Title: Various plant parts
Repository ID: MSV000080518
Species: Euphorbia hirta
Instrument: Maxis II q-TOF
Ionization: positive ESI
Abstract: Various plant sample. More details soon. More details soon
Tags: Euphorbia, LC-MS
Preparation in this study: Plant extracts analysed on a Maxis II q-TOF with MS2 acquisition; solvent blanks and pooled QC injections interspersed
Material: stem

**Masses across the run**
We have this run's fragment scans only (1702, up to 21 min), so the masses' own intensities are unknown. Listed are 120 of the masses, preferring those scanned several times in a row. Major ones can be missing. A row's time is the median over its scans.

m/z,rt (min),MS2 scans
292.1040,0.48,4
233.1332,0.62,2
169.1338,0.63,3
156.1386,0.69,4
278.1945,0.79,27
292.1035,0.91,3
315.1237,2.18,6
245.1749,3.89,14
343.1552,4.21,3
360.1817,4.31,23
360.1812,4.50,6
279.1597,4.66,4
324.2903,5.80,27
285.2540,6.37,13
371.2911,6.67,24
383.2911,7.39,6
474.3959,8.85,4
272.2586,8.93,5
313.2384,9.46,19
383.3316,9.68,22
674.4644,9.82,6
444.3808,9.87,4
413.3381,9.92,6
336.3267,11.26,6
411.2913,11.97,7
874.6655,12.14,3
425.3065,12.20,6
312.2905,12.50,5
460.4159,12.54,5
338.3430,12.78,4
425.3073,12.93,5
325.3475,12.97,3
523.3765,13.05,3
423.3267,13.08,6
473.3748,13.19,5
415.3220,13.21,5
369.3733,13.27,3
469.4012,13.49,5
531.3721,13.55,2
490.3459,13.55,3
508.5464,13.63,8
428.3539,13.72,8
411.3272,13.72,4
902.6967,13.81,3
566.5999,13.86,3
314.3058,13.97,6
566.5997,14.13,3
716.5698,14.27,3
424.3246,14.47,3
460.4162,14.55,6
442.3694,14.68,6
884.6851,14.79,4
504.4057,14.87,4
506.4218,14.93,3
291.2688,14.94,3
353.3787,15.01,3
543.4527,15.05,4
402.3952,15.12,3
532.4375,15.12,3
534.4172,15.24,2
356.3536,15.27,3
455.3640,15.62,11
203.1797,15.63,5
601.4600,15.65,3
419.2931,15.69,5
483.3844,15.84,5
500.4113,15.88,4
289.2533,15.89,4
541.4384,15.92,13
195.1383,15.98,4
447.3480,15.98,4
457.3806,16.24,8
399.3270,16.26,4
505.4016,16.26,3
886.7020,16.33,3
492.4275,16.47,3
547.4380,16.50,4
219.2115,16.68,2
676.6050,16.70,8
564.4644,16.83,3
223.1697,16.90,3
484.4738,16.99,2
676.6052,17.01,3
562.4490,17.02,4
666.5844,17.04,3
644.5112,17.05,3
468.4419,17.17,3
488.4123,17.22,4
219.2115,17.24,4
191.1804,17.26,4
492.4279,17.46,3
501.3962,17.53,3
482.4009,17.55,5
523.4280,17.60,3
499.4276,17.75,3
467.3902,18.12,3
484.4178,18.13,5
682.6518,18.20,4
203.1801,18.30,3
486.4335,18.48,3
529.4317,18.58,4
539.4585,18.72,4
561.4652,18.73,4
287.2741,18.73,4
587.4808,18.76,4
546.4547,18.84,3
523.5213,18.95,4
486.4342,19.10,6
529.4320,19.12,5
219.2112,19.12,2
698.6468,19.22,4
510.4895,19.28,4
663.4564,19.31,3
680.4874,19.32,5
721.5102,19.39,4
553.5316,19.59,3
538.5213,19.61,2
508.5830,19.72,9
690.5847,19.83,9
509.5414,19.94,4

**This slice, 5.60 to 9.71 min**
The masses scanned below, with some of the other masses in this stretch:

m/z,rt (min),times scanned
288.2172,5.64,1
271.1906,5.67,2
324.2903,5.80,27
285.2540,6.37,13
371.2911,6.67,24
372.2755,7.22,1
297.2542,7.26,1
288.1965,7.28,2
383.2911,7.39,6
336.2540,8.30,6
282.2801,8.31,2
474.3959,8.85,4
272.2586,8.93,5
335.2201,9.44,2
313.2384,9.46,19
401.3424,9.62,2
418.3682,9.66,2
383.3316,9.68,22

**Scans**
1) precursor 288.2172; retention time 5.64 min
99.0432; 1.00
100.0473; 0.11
Likely formula C15H26O4 ([M+NH4]+, ion C15H30NO4+). (p = 0.97).
Annotated peaks:
  99.0432 = C5H7O2+

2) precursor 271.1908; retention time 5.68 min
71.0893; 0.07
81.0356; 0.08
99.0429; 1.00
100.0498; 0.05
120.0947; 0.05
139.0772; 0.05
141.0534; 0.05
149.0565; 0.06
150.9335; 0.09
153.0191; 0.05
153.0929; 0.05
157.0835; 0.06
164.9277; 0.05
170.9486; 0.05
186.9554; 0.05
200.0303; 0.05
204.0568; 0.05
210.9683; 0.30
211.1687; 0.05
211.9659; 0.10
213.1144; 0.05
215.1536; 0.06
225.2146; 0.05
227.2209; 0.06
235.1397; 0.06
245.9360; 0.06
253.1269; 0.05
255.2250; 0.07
Appears at about the same time as scan 1, and the two masses fit one molecule, C15H26O4, as [M+NH4]+ there and [M+H]+ here. So this ion is probably C15H27O4+.
Annotated peaks:
  211.1687 = C13H23O2+
  141.0534 = C7H9O3+
  99.0429 = C5H7O2+

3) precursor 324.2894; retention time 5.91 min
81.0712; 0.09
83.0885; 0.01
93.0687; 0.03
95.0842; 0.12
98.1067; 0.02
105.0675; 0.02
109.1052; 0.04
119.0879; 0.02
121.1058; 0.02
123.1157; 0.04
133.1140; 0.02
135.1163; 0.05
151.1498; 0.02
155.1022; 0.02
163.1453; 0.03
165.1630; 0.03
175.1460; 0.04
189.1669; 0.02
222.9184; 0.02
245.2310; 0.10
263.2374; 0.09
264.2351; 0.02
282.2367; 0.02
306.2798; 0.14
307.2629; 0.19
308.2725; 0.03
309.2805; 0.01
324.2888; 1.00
A weak lead: NAE 18:2, C20H37NO2, [M+H]+. A better scan would help confirm this. (p = 0.65).
Annotated peaks:
  324.2888 = C20H38NO2+ precursor
  307.2629 = C20H35O2+
  306.2798 = C20H36NO+
  263.2374 = C18H31O+
  165.1630 = C12H21+
  135.1163 = C10H15+
  123.1157 = C9H15+
  95.0842 = C7H11+
  93.0687 = C7H9+

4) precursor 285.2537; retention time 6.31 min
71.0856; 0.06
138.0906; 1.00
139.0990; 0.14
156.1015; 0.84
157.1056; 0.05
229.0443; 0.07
Likely formula C16H29NO2 ([M+NH4]+, ion C16H33N2O2+). (p = 0.92).
Annotated peaks:
  156.1015 = C8H14NO2+
  138.0906 = C8H12NO+
  71.0856 = C5H11+
Candidates for C16H29NO2 [M+NH4]+, with the chance of each:
  0.14 CCCCCCCCOC(=O)CCCCCCC#N (in silico)
  0.05 CCCCC(CC)COC(=O)CCCCCCC#N (in silico)
  0.81 not listed

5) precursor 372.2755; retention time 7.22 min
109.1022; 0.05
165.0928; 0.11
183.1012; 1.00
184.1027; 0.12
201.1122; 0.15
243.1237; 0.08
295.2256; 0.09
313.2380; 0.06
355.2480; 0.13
Losses from the precursor: NH3 to 355.2480. Tentative formulas, best first: C20H38NO5+ 0.85. Top candidate: [M+NH4]+ of C20H34O5. Assuming C20H38NO5+: fragments: 355.2480 C20H35O5+, 313.2380 C18H33O4+, 295.2256 C18H31O3+, 243.1237 C12H19O5+, 201.1122 C10H17O4+, 183.1012 C10H15O3+. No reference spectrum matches.

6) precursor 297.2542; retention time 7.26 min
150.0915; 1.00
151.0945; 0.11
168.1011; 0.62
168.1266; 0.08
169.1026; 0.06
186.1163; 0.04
Likely formula C17H29NO2 ([M+NH4]+, ion C17H33N2O2+). (p = 0.75).
Annotated peaks:
  168.1011 = C9H14NO2+
  150.0915 = C9H12NO+

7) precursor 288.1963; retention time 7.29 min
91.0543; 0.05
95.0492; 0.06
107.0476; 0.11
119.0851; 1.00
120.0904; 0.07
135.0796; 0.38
Likely formula C18H22O2 ([M+NH4]+, ion C18H26NO2+). (p = 0.97). Likely class: Benzene and substituted derivatives.
Annotated peaks:
  135.0796 = C9H11O+
  119.0851 = C9H11+
  107.0476 = C7H7O+
  95.0492 = C6H7O+
  91.0543 = C7H7+
Candidates for C18H22O2 [M+NH4]+, with the chance of each:
  0.10 Dicumyl peroxide, CC(C)(OOC(C)(C)c1ccccc1)c1ccccc1
  0.90 not listed

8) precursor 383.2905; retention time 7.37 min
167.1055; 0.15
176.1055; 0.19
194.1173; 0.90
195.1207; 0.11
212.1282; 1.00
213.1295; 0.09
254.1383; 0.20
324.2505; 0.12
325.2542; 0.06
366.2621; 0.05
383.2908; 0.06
Likely formula C21H35NO4 ([M+NH4]+, ion C21H39N2O4+). (p = 0.95).
Annotated peaks:
  383.2908 = C21H39N2O4+ precursor
  366.2621 = C21H36NO4+
  324.2505 = C19H34NO3+
  254.1383 = C13H20NO4+
  212.1282 = C11H18NO3+
  194.1173 = C11H16NO2+
  176.1055 = C11H14NO+
  167.1055 = C10H15O2+

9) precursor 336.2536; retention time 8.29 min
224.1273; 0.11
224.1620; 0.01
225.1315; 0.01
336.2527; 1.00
Composition C20H34NO3+; not identified further. (p = 1.00).
Annotated peaks:
  336.2527 = C20H34NO3+ precursor
  224.1273 = C12H18NO3+

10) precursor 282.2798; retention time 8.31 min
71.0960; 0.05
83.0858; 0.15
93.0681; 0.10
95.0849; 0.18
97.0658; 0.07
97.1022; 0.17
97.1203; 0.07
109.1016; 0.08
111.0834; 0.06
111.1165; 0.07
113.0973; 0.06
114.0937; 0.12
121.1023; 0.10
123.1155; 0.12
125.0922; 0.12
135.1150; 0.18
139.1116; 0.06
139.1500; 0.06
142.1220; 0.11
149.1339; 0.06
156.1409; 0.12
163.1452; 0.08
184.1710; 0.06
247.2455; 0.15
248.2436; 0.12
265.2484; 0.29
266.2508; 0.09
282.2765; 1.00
Composition C18H36NO+; not identified further. A better scan would help confirm this.

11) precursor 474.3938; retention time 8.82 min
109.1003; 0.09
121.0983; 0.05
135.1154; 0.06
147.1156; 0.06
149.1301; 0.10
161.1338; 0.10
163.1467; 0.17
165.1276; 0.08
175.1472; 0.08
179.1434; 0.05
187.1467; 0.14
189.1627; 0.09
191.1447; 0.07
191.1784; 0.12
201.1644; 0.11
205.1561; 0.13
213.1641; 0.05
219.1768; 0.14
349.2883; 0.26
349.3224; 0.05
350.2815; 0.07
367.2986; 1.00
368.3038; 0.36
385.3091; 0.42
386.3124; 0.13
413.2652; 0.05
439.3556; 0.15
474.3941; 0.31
Likely formula C30H48O3 ([M+NH4]+, ion C30H52NO3+).

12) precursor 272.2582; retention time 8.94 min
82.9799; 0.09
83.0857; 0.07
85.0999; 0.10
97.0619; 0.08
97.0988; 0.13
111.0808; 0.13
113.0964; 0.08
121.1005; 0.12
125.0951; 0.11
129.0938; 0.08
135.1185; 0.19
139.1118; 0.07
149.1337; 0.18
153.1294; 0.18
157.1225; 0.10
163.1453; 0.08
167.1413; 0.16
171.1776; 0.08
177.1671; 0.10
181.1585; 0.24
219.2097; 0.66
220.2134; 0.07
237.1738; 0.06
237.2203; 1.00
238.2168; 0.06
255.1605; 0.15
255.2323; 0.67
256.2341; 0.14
Composition C16H34NO2+; not identified further. (p = 1.00).
Annotated peaks:
  255.2323 = C16H31O2+
  238.2168 = C15H28NO+
  237.2203 = C16H29O+
  219.2097 = C16H27+
  157.1225 = C9H17O2+
  139.1118 = C9H15O+
  125.0951 = C8H13O+
  121.1005 = C9H13+
  113.0964 = C7H13O+
  111.0808 = C7H11O+
  85.0999 = C6H13+
  83.0857 = C6H11+

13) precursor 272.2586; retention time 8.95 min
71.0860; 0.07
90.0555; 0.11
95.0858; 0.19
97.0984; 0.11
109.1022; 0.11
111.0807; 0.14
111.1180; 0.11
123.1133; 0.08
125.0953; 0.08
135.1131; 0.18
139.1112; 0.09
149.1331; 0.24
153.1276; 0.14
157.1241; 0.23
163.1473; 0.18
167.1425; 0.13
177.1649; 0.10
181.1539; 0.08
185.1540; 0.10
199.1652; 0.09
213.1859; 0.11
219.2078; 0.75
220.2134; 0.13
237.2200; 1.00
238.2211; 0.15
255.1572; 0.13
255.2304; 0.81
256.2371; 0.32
Composition C16H34NO2+; not identified further. A better scan would help confirm this. (p = 0.98).
Annotated peaks:
  255.2304 = C16H31O2+
  237.2200 = C16H29O+
  185.1540 = C11H21O2+
  139.1112 = C9H15O+
  125.0953 = C8H13O+
  111.0807 = C7H11O+
  95.0858 = C7H11+
  71.0860 = C5H11+

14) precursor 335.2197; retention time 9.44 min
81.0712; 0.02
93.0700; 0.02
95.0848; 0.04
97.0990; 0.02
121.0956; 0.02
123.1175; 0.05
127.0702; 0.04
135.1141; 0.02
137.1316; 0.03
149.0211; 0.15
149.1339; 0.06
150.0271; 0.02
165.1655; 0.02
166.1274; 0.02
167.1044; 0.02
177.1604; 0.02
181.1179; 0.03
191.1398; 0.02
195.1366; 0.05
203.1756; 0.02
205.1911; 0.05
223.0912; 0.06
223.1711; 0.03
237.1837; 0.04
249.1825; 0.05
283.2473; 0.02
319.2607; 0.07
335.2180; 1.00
Best ion formula, uncertain: C18H32NaO4+. (p = 0.65).
Annotated peaks:
  335.2180 = C18H32NaO4+ precursor
  237.1837 = C15H25O2+
  195.1366 = C12H19O2+
  191.1398 = C11H20NaO+
  167.1044 = C8H16NaO2+
  149.0211 = C6H6NaO3+
  137.1316 = C10H17+
  123.1175 = C9H15+
  95.0848 = C7H11+
  93.0700 = C7H9+

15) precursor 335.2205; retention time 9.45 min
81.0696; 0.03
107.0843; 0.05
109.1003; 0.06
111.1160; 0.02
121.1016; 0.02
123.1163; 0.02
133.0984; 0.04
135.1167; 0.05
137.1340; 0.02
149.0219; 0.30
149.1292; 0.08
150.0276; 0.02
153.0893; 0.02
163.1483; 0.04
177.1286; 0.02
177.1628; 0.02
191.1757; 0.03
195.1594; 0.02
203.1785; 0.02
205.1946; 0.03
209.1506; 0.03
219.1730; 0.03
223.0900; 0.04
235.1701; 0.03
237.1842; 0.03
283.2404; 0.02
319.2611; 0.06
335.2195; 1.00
Composition C18H32NaO4+; not identified further. This ion alone may not settle the call.

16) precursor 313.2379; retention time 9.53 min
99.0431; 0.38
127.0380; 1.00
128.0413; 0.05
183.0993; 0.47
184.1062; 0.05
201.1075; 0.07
Likely formula C18H32O4 ([M+H]+, ion C18H33O4+). A better scan would help confirm this. (p = 0.89).
Annotated peaks:
  127.0380 = C6H7O3+
  99.0431 = C5H7O2+

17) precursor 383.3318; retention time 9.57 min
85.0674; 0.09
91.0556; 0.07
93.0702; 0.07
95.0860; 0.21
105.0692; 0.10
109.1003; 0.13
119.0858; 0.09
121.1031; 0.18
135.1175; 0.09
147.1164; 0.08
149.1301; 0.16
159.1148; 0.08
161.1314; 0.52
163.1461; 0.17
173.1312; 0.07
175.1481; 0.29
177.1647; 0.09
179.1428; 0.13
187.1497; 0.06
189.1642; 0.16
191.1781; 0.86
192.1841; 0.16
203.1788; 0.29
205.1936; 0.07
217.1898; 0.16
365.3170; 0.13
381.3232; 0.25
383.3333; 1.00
Tentative formulas, best first: C27H43O+ 0.73. Assuming C27H43O+: fragment formulas: 365.3170 C27H41+, 205.1936 C15H25+, 203.1788 C15H23+, 191.1781 C14H23+, 189.1642 C14H21+, 179.1428 C12H19O+, 175.1481 C13H19+, 173.1312 C13H17+, 161.1314 C12H17+, 147.1164 C11H15+, 135.1175 C10H15+, 119.0858 C9H11+, 109.1003 C8H13+, 105.0692 C8H9+, 95.0860 C7H11+, 93.0702 C7H9+. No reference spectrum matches.

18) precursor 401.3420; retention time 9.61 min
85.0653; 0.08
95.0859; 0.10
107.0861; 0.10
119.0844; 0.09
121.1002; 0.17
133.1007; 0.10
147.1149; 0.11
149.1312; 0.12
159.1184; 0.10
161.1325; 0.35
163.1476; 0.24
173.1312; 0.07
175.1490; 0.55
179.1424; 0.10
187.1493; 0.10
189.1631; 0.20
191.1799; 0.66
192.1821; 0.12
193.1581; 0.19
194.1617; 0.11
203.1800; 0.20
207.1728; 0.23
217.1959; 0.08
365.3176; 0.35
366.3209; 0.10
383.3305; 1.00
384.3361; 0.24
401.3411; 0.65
Likely formula C27H44O2 ([M+H]+, ion C27H45O2+). (p = 0.80).
Annotated peaks:
  401.3411 = C27H45O2+ precursor
  383.3305 = C27H43O+
  365.3176 = C27H41+
  217.1959 = C16H25+
  207.1728 = C14H23O+
  203.1800 = C15H23+
  193.1581 = C13H21O+
  191.1799 = C14H23+
  189.1631 = C14H21+
  179.1424 = C12H19O+
  173.1312 = C13H17+
  163.1476 = C12H19+
  161.1325 = C12H17+
  133.1007 = C10H13+
  121.1002 = C9H13+
  119.0844 = C9H11+
  107.0861 = C8H11+
  95.0859 = C7H11+
  85.0653 = C5H9O+
Candidates for C27H44O2 [M+H]+, with the chance of each:
  0.10 CC1(C)C(O)CCC2(C)C1CCC1(C)C2CCC2C1(C)CCC1(C)CCC3OC321
  0.09 CC12CCC(=O)C1C1CCC3C4(C)CCC(O)C(C)(C)C4CCC3(C)C1(C)CC2
  0.81 not listed

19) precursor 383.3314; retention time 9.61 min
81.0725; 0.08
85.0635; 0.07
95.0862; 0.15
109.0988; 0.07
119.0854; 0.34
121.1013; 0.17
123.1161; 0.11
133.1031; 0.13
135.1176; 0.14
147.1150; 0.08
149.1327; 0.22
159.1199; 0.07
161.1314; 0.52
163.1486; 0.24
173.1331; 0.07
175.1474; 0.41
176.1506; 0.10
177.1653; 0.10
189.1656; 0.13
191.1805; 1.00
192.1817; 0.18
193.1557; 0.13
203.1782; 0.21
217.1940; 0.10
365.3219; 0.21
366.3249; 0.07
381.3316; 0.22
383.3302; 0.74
Comes out with scan 18, and together they fit one molecule, C27H44O2, as [M+H]+ there and [M+H-H2O]+ here. That would make the ion C27H43O+.
Annotated peaks:
  383.3302 = C27H43O+ precursor
  365.3219 = C27H41+
  217.1940 = C16H25+
  203.1782 = C15H23+
  175.1474 = C13H19+
  173.1331 = C13H17+
  163.1486 = C12H19+
  161.1314 = C12H17+
  135.1176 = C10H15+
  123.1161 = C9H15+
  121.1013 = C9H13+
  119.0854 = C9H11+
  95.0862 = C7H11+
  85.0635 = C5H9O+

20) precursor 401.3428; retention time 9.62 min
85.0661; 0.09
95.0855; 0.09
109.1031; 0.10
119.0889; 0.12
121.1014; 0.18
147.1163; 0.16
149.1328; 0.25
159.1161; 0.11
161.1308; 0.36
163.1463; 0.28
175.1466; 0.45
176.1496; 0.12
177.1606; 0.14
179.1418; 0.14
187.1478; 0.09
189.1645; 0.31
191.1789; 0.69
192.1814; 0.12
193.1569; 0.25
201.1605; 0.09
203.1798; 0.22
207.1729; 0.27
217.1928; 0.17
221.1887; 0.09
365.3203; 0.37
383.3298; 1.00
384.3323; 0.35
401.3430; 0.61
Likely formula C27H44O2 ([M+H]+, ion C27H45O2+). (p = 0.80).
Annotated peaks:
  383.3298 = C27H43O+
  365.3203 = C27H41+
  221.1887 = C15H25O+
  217.1928 = C16H25+
  207.1729 = C14H23O+
  203.1798 = C15H23+
  193.1569 = C13H21O+
  191.1789 = C14H23+
  189.1645 = C14H21+
  187.1478 = C14H19+
  179.1418 = C12H19O+
  175.1466 = C13H19+
  161.1308 = C12H17+
  159.1161 = C12H15+
  147.1163 = C11H15+
  121.1014 = C9H13+
  95.0855 = C7H11+
Candidates for C27H44O2 [M+H]+, with the chance of each:
  0.10 CC1(C)C(O)CCC2(C)C1CCC1(C)C2CCC2C1(C)CCC1(C)CCC3OC321
  0.09 CC12CCC(=O)C1C1CCC3C4(C)CCC(O)C(C)(C)C4CCC3(C)C1(C)CC2
  0.81 not listed

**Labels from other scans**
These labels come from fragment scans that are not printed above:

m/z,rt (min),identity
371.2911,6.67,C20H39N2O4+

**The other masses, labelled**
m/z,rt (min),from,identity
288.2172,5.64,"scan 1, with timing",probably [M+NH4]+ of the molecule that gives 271.1906 (C15H26O4)
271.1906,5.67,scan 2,probably C15H26O4 [M+H]+
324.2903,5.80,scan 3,"tentatively NAE 18:2, C20H37NO2 [M+H]+"
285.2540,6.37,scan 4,probably C16H29NO2 [M+NH4]+
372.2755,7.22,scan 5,unlabelled
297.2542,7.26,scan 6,probably C17H29NO2 [M+NH4]+
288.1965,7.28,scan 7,probably C18H22O2 [M+NH4]+
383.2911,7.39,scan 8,probably C21H35NO4 [M+NH4]+
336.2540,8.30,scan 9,C20H34NO3+
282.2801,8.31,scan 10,probably C18H36NO+
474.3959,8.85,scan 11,probably C30H48O3 [M+NH4]+
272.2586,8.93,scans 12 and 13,C16H34NO2+
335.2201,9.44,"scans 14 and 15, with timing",probably [M+Na]+ of the molecule that gives 313.2384 (C18H32O4)
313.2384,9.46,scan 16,probably C18H32O4 [M+H]+
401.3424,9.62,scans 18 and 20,probably C27H44O2 [M+H]+
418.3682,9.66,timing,probably [M+NH4]+ of the molecule that gives 401.3424 (C27H44O2)
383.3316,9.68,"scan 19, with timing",probably [M+H-H2O]+ of the molecule that gives 401.3424 (C27H44O2)

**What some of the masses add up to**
- At 5.67 min, 2 masses probably come from one molecule, C15H26O4: 271.1906 [M+H]+ and 288.2172 [M+NH4]+.
- At 9.46 min, 2 masses probably come from one molecule, C18H32O4: 313.2384 [M+H]+ and 335.2201 [M+Na]+.
- At 9.62 min, 3 masses probably come from one molecule, C27H44O2: 401.3424 [M+H]+, 418.3682 [M+NH4]+ and 383.3316 [M+H-H2O]+.